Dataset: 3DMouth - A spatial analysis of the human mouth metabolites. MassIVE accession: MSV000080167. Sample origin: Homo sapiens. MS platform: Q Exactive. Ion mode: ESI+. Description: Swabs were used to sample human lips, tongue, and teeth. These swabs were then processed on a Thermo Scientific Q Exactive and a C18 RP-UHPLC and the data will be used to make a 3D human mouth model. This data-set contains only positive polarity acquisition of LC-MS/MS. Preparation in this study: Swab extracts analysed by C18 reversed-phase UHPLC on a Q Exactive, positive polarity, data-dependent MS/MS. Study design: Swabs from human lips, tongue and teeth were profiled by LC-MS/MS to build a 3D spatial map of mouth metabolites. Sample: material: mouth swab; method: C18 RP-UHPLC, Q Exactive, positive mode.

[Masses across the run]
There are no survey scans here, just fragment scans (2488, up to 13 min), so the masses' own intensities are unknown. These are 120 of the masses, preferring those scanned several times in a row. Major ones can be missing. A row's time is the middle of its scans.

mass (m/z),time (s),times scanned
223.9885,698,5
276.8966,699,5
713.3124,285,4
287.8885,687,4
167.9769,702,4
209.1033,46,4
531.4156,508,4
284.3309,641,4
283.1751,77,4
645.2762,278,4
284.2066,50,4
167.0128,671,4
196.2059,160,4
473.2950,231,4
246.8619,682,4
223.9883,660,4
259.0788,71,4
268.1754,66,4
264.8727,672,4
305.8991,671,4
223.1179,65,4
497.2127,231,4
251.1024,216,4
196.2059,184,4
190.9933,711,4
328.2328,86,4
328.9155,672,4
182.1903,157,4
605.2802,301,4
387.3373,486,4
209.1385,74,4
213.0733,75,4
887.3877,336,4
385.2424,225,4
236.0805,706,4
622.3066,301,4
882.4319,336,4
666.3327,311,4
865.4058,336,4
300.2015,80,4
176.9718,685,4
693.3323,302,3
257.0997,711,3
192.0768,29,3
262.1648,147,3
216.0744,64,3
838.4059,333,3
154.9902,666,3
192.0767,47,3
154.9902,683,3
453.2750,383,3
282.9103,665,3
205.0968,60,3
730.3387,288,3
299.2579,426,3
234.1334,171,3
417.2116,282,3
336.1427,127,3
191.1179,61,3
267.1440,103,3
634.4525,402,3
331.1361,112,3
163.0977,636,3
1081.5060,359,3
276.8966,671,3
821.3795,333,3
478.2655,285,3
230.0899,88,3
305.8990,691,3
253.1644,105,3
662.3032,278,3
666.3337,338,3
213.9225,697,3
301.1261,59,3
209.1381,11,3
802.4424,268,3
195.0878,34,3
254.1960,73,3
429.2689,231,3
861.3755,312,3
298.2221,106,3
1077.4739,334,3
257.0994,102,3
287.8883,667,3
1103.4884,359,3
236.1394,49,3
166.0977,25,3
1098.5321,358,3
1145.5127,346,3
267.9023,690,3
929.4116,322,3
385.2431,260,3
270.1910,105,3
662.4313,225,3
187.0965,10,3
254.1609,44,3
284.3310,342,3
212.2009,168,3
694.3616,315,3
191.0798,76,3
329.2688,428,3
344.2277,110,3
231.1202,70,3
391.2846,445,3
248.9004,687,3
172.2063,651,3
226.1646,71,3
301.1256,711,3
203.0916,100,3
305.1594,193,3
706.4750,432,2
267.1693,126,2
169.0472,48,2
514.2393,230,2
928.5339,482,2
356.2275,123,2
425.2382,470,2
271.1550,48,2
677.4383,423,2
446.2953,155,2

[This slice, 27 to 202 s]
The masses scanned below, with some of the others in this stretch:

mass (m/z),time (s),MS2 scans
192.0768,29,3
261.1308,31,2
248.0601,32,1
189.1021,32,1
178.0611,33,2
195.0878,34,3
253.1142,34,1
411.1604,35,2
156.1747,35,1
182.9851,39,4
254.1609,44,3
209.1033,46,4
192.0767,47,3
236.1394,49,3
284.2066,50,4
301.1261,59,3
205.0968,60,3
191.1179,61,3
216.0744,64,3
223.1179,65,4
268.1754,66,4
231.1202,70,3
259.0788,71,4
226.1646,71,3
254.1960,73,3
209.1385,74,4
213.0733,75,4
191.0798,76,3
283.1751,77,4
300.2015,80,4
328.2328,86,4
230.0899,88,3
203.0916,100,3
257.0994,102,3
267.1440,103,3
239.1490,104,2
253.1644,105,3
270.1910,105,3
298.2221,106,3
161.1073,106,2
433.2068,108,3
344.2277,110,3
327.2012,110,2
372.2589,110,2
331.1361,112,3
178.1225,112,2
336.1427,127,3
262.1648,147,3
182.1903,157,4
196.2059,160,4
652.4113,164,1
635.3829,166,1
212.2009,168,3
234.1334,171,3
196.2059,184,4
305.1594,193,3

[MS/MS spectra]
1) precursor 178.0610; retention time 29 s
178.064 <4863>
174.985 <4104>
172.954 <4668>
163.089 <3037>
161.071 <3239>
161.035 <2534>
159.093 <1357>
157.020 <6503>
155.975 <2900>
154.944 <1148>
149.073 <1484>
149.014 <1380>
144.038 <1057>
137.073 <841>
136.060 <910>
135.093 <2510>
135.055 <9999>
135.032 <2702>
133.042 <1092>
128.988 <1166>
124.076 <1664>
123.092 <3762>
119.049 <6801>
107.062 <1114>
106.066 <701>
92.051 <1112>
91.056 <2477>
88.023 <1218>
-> Ion C8H8N3O2+, likely [M+H]+ of C8H7N3O2; structure open.

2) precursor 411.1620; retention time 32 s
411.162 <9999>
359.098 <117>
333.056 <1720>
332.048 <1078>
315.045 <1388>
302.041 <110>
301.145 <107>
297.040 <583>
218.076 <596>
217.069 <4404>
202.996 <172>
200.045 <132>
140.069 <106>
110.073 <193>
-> Tentatively 1,4,7,14,17-pentaoxacyclotricosane-8,13,18,23-tetrone, O=C1CCCCC(=O)OCCOC(=O)CCCCC(=O)OCCOCCO1 (C18H28O9, [M+Na]+). This ion alone may not settle the call.
Assigned peaks: 411.162: precursor; 217.069: C7H14NaO6+

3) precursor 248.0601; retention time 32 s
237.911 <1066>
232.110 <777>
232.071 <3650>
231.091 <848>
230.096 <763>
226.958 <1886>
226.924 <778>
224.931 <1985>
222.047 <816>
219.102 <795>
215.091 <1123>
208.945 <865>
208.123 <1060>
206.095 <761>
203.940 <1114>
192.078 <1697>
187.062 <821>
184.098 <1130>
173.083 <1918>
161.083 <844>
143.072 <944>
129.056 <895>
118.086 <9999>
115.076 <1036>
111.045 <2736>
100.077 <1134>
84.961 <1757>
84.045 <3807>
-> Low-mass fragments fit 173.083 C9H9N4+, 118.086 C5H12NO2+, 115.076 C6H11O2+, 84.045 C4H6NO+. Possible markers: 84.045 (glutamate or glutamine fragment). Formula: undetermined. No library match.

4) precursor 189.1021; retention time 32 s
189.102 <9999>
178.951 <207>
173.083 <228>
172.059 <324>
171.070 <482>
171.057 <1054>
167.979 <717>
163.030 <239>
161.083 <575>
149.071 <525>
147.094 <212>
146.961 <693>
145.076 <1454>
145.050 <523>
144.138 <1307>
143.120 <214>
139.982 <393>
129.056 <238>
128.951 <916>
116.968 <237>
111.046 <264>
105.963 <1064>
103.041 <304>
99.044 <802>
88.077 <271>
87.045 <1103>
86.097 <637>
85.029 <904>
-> Ion C11H13N2O+, likely [M+H]+ of C11H12N2O; structure open.

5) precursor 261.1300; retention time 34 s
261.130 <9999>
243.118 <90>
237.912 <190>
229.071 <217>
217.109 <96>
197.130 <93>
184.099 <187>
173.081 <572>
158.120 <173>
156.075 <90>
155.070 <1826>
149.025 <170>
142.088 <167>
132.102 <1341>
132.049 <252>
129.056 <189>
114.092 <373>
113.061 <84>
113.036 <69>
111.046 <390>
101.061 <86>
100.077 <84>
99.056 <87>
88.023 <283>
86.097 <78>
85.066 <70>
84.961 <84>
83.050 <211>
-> Composition C10H22NaO6+; not identified further. This ion alone may not settle the call.

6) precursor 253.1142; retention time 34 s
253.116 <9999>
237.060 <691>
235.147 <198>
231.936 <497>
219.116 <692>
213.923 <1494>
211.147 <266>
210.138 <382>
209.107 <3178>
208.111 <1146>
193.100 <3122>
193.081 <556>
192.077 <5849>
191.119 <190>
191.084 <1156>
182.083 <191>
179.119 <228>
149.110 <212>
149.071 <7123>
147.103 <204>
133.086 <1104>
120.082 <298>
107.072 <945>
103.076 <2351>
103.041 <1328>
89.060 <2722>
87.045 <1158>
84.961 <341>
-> Formula: undetermined. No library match.

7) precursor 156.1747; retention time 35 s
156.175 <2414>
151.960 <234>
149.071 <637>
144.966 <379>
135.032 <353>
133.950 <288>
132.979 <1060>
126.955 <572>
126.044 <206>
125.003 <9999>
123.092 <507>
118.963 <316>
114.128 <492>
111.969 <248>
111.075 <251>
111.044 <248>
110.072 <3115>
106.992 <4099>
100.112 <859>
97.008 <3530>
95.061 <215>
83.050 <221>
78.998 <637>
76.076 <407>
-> Composition C10H22N+; not identified further. Some main peaks are unassigned, so the spectrum may be mixed.

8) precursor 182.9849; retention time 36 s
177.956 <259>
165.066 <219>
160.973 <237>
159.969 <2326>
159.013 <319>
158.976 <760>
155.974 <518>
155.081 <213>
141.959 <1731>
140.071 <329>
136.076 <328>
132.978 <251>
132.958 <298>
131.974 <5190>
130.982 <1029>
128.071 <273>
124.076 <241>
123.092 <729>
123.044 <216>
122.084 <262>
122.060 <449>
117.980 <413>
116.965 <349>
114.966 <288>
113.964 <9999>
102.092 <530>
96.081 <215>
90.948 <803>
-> Reads as inorganic or metal-containing ion.

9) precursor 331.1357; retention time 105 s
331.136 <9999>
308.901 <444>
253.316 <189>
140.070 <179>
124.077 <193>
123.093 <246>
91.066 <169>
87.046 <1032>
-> Composition C13H24NaO8+; not identified further. This ion alone may not settle the call.

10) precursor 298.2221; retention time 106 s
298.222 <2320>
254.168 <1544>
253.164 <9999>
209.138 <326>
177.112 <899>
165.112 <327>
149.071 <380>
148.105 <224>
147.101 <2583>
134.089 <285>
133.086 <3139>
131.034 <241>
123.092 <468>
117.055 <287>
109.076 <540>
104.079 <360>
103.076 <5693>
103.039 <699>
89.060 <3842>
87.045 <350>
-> Best ion formula, uncertain: C13H32NO6+.
Assigned peaks: 298.222: precursor; 253.164: C11H25O6+ (C2H7N lost); 147.101: C7H15O3+; 103.076: C5H11O2+; 103.039: C4H7O3+; 89.060: C4H9O2+

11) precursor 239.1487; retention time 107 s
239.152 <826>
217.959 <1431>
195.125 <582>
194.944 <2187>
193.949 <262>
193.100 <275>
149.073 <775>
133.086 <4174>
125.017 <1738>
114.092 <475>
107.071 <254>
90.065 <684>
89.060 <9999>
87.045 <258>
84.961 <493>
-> Likely pentaethylene glycol, OCCOCCOCCOCCOCCO (C10H22O6, [M+H]+).
Assigned peaks: 239.152: precursor; 89.060: C4H9O2+ (*CCOCCO)
Possible structures for C10H22O6 [M+H]+ (probability): pentaethylene glycol, OCCOCCOCCOCCOCCO 0.76; other 0.24

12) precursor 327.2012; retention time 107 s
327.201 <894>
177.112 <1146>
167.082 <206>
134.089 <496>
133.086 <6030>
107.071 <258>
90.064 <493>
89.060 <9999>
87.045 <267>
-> Likely heptaethylene glycol, OCCOCCOCCOCCOCCOCCOCCO (C14H30O8, [M+H]+).
Assigned peaks: 327.201: precursor; 177.112: C8H17O4+ (*CCOCCOCCOCCO); 89.060: C4H9O2+ (*CCOCCO)
Possible structures for C14H30O8 [M+H]+ (probability): heptaethylene glycol, OCCOCCOCCOCCOCCOCCOCCO 0.72; other 0.28

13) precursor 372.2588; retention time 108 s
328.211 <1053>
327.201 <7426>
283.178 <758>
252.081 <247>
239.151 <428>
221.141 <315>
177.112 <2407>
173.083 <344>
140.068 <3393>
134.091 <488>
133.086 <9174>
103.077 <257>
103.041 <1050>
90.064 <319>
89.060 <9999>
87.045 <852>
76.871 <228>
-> Ion C16H38NO8+, likely [M+NH4]+ of C16H34O8; structure open. This scan alone may not settle the call.
Assigned peaks: 327.201: C14H31O8+ (C2H7N lost); 177.112: C8H17O4+; 89.060: C4H9O2+
Possible structures for C16H34O8 [M+NH4]+ (probability): CCOCCOCCOCCOCCOCCOCCOCCO 0.16; other 0.84

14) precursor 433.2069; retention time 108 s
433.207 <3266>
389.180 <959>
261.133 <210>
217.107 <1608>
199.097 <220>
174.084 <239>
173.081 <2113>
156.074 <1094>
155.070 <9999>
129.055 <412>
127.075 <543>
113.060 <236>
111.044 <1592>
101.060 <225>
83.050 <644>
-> Tentatively 1,4,7,14,17,20-hexaoxacyclohexacosane-8,13,21,26-tetrone, O=C1CCCCC(=O)OCCOCCOC(=O)CCCCC(=O)OCCOCCO1 (C20H32O10, [M+H]+). Class: Carboxylic acids and derivatives.
Assigned peaks: 433.207: precursor; 389.180: C18H29O9+ (C2H4O lost); 217.107: C10H17O5+; 173.081: C8H13O4+; 129.055: C6H9O3+; 127.075: C7H11O2+; 111.044: C6H7O2+; 83.050: C5H7O+
Possible structures for C20H32O10 [M+H]+ (probability): 1,4,7,14,17,20-hexaoxacyclohexacosane-8,13,21,26-tetrone, O=C1CCCCC(=O)OCCOCCOC(=O)CCCCC(=O)OCCOCCO1 0.67; other 0.33

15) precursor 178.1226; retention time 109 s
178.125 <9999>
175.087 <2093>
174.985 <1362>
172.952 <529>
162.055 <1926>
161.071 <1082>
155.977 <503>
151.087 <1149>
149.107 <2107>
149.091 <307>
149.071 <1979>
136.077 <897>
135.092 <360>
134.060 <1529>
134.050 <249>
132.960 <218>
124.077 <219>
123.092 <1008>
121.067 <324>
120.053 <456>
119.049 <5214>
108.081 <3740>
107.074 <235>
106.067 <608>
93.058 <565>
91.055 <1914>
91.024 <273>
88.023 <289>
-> Precursor loses C3H9N to 119.049. Low-mass fragments fit 149.107 C9H13N2+, 135.092 C8H11N2+, 123.092 C7H11N2+, 108.081 C7H10N+, 91.055 C7H7+. Possible markers: 91.055 (benzyl or tropylium). Formula: undetermined. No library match.

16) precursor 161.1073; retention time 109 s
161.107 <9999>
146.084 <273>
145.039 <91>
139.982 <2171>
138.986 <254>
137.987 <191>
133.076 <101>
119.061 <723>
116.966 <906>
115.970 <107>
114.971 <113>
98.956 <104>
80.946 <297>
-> Best ion formula, uncertain: C10H13N2+. This spectrum alone may not be enough to confirm it.

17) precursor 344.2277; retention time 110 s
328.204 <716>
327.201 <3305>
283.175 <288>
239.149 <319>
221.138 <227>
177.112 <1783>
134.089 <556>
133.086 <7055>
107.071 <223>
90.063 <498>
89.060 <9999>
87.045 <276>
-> Appears at about the same time as scan 12, and together they fit one molecule, C14H30O8, as [M+H]+ there and [M+NH4]+ here. [M+NH4]+ of C14H30O8: heptaethylene glycol, OCCOCCOCCOCCOCCOCCOCCO.
Assigned peaks: 327.201: C14H31O8+ (NH3 lost); 177.112: C8H17O4+ (*CCOCCOCCOCCO); 89.060: C4H9O2+ (*CCOCCO)
Possible structures for C14H30O8 [M+NH4]+ (probability): heptaethylene glycol, OCCOCCOCCOCCOCCOCCOCCO 0.96; other 0.04

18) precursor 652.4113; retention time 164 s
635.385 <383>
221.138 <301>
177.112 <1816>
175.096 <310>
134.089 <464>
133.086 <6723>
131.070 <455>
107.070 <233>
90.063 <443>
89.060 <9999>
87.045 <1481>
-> Level 3: C28H58O15 | [M+NH4]+ | HO-PEG14-OH or isomer | OCCOCCOCCOCCOCCOCCOCCOCCOCCOCCOCCOCCOCCOCCO.
Assigned peaks: 635.385: C28H59O15+ (NH3 lost); 177.112: C8H17O4+; 175.096: C8H15O4+; 131.070: C6H11O3+; 89.060: C4H9O2+; 87.045: C4H7O2+

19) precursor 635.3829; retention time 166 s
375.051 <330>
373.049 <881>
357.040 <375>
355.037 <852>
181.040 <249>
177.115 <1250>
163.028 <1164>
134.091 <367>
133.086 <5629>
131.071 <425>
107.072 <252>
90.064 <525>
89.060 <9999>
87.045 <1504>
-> Comes out with scan 18, and together they fit one molecule, C28H58O15, as [M+NH4]+ there and [M+H]+ here. So this ion is probably C28H59O15+.
Assigned peaks: 131.071: C6H11O3+; 89.060: C4H9O2+; 87.045: C4H7O2+

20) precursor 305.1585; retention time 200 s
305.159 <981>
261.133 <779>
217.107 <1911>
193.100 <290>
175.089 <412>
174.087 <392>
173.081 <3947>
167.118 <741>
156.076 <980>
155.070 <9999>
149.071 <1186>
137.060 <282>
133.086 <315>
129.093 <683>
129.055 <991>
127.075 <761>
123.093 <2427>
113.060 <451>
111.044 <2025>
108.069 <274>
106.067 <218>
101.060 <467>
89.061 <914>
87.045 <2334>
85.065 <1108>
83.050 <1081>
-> Ion C14H25O7+, likely [M+H]+ of C14H24O7; structure open. This scan alone may not settle the call.
Assigned peaks: 305.159: precursor; 261.133: C12H21O6+ (C2H4O lost); 217.107: C10H17O5+ (C4H8O2 lost); 173.081: C8H13O4+; 129.055: C6H9O3+; 127.075: C7H11O2+; 113.060: C6H9O2+; 111.044: C6H7O2+; 101.060: C5H9O2+; 87.045: C4H7O2+; 85.065: C5H9O+; 83.050: C5H7O+
Possible structures (probability): 1,4,7,10,13-pentaoxacyclononadecane-14,19-dione, O=C1CCCCC(=O)OCCOCCOCCOCCO1 as [M+H]+ 0.30; bis[2-(2-hydroxyethoxy)ethyl] hexanedioate, O=C(CCCCC(=O)OCCOCCO)OCCOCCO as [M+H-H2O]+ 0.07; other 0.63

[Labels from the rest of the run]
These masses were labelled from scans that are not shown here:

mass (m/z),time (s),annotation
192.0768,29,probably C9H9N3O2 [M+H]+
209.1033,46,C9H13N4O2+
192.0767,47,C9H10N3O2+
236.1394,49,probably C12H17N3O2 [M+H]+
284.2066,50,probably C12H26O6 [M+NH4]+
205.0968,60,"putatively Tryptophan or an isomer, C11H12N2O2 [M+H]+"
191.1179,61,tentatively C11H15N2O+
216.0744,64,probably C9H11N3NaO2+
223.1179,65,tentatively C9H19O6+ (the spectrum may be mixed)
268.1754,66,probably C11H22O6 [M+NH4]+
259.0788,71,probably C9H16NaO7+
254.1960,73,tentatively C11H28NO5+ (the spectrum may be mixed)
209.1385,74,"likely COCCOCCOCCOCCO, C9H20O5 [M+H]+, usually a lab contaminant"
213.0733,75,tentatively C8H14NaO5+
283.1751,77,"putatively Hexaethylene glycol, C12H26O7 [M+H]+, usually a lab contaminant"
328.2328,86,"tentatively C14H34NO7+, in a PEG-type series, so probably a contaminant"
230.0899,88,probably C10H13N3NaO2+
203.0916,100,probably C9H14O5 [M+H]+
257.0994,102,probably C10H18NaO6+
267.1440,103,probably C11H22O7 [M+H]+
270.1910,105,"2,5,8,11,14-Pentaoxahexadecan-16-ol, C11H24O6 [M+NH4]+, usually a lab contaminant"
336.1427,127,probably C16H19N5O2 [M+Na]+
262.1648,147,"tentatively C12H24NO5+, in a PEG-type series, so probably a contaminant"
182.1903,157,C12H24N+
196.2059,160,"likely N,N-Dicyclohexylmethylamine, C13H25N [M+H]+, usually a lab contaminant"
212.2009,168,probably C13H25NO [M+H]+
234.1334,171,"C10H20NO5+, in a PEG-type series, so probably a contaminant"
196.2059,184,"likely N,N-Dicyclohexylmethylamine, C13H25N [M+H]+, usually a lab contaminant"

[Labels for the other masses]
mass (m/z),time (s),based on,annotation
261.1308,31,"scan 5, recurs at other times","probably C10H22NaO6+ (perhaps background, or a peak's tail)"
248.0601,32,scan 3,unknown
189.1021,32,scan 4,probably C11H12N2O [M+H]+
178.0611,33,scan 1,probably C8H7N3O2 [M+H]+
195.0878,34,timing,probably [M+NH4]+ of the molecule that gives 178.0611 (C8H7N3O2)
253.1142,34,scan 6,unknown
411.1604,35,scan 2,"tentatively 1,4,7,14,17-pentaoxacyclotricosane-8,13,18,23-tetrone, C18H28O9 [M+Na]+, usually a lab contaminant"
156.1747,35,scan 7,probably C10H22N+ (the spectrum may be mixed)
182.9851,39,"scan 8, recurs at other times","probably an inorganic or metal-containing ion (perhaps background, or a peak's tail)"
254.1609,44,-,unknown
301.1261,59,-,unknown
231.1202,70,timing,"probably [M+Na]+ of the molecule that gives 209.1385 (likely COCCOCCOCCOCCO), usually a lab contaminant"
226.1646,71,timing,"probably [M+NH4]+ of the molecule that gives 209.1385 (likely COCCOCCOCCOCCO), usually a lab contaminant"
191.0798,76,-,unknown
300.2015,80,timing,"probably [M+NH4]+ of the molecule that gives 283.1751 (putatively Hexaethylene glycol), usually a lab contaminant"
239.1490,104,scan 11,"likely pentaethylene glycol, C10H22O6 [M+H]+, usually a lab contaminant"
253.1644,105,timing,"probably [M+H]+ of the molecule that gives 270.1910 (2,5,8,11,14-Pentaoxahexadecan-16-ol), usually a lab contaminant"
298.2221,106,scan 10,"tentatively C13H32NO6+, in a PEG-type series, so probably a contaminant"
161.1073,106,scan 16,tentatively C10H13N2+
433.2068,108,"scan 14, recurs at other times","tentatively 1,4,7,14,17,20-hexaoxacyclohexacosane-8,13,21,26-tetrone, C20H32O10 [M+H]+, usually a lab contaminant (perhaps background, or a peak's tail)"
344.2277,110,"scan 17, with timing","probably [M+NH4]+ of the molecule that gives 327.2012 (likely heptaethylene glycol), usually a lab contaminant"
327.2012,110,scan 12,"likely heptaethylene glycol, C14H30O8 [M+H]+, usually a lab contaminant"
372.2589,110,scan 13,"probably C16H34O8 [M+NH4]+, in a PEG-type series, so probably a contaminant"
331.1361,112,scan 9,probably C13H24NaO8+
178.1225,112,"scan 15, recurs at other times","unknown (perhaps background, or a peak's tail)"
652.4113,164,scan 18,"tentatively HO-PEG14-OH or an isomer, C28H58O15 [M+NH4]+, usually a lab contaminant"
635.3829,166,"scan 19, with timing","probably [M+H]+ of the molecule that gives 652.4113 (tentatively HO-PEG14-OH or an isomer), usually a lab contaminant"
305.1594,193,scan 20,"probably C14H24O7 [M+H]+, in a PEG-type series, so probably a contaminant"

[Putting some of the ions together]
- At 33 s, 2 masses probably come from one molecule, C8H7N3O2: 178.0611 [M+H]+ and 195.0878 [M+NH4]+.
- At 74 s, 3 masses probably come from one molecule, likely COCCOCCOCCOCCO (C9H20O5), usually a lab contaminant: 209.1385 [M+H]+, 231.1202 [M+Na]+ and 226.1646 [M+NH4]+.
- At 77 s, 2 masses probably come from one molecule, putatively Hexaethylene glycol (C12H26O7), usually a lab contaminant: 283.1751 [M+H]+ and 300.2015 [M+NH4]+.
- At 105 s, 2 masses probably come from one molecule, 2,5,8,11,14-Pentaoxahexadecan-16-ol (C11H24O6), usually a lab contaminant: 270.1910 [M+NH4]+ and 253.1644 [M+H]+.
- At 110 s, 2 masses probably come from one molecule, likely heptaethylene glycol (C14H30O8), usually a lab contaminant: 327.2012 [M+H]+ and 344.2277 [M+NH4]+.
- At 164 s, 2 masses probably come from one molecule, tentatively HO-PEG14-OH or an isomer (C28H58O15), usually a lab contaminant: 652.4113 [M+NH4]+ and 635.3829 [M+H]+.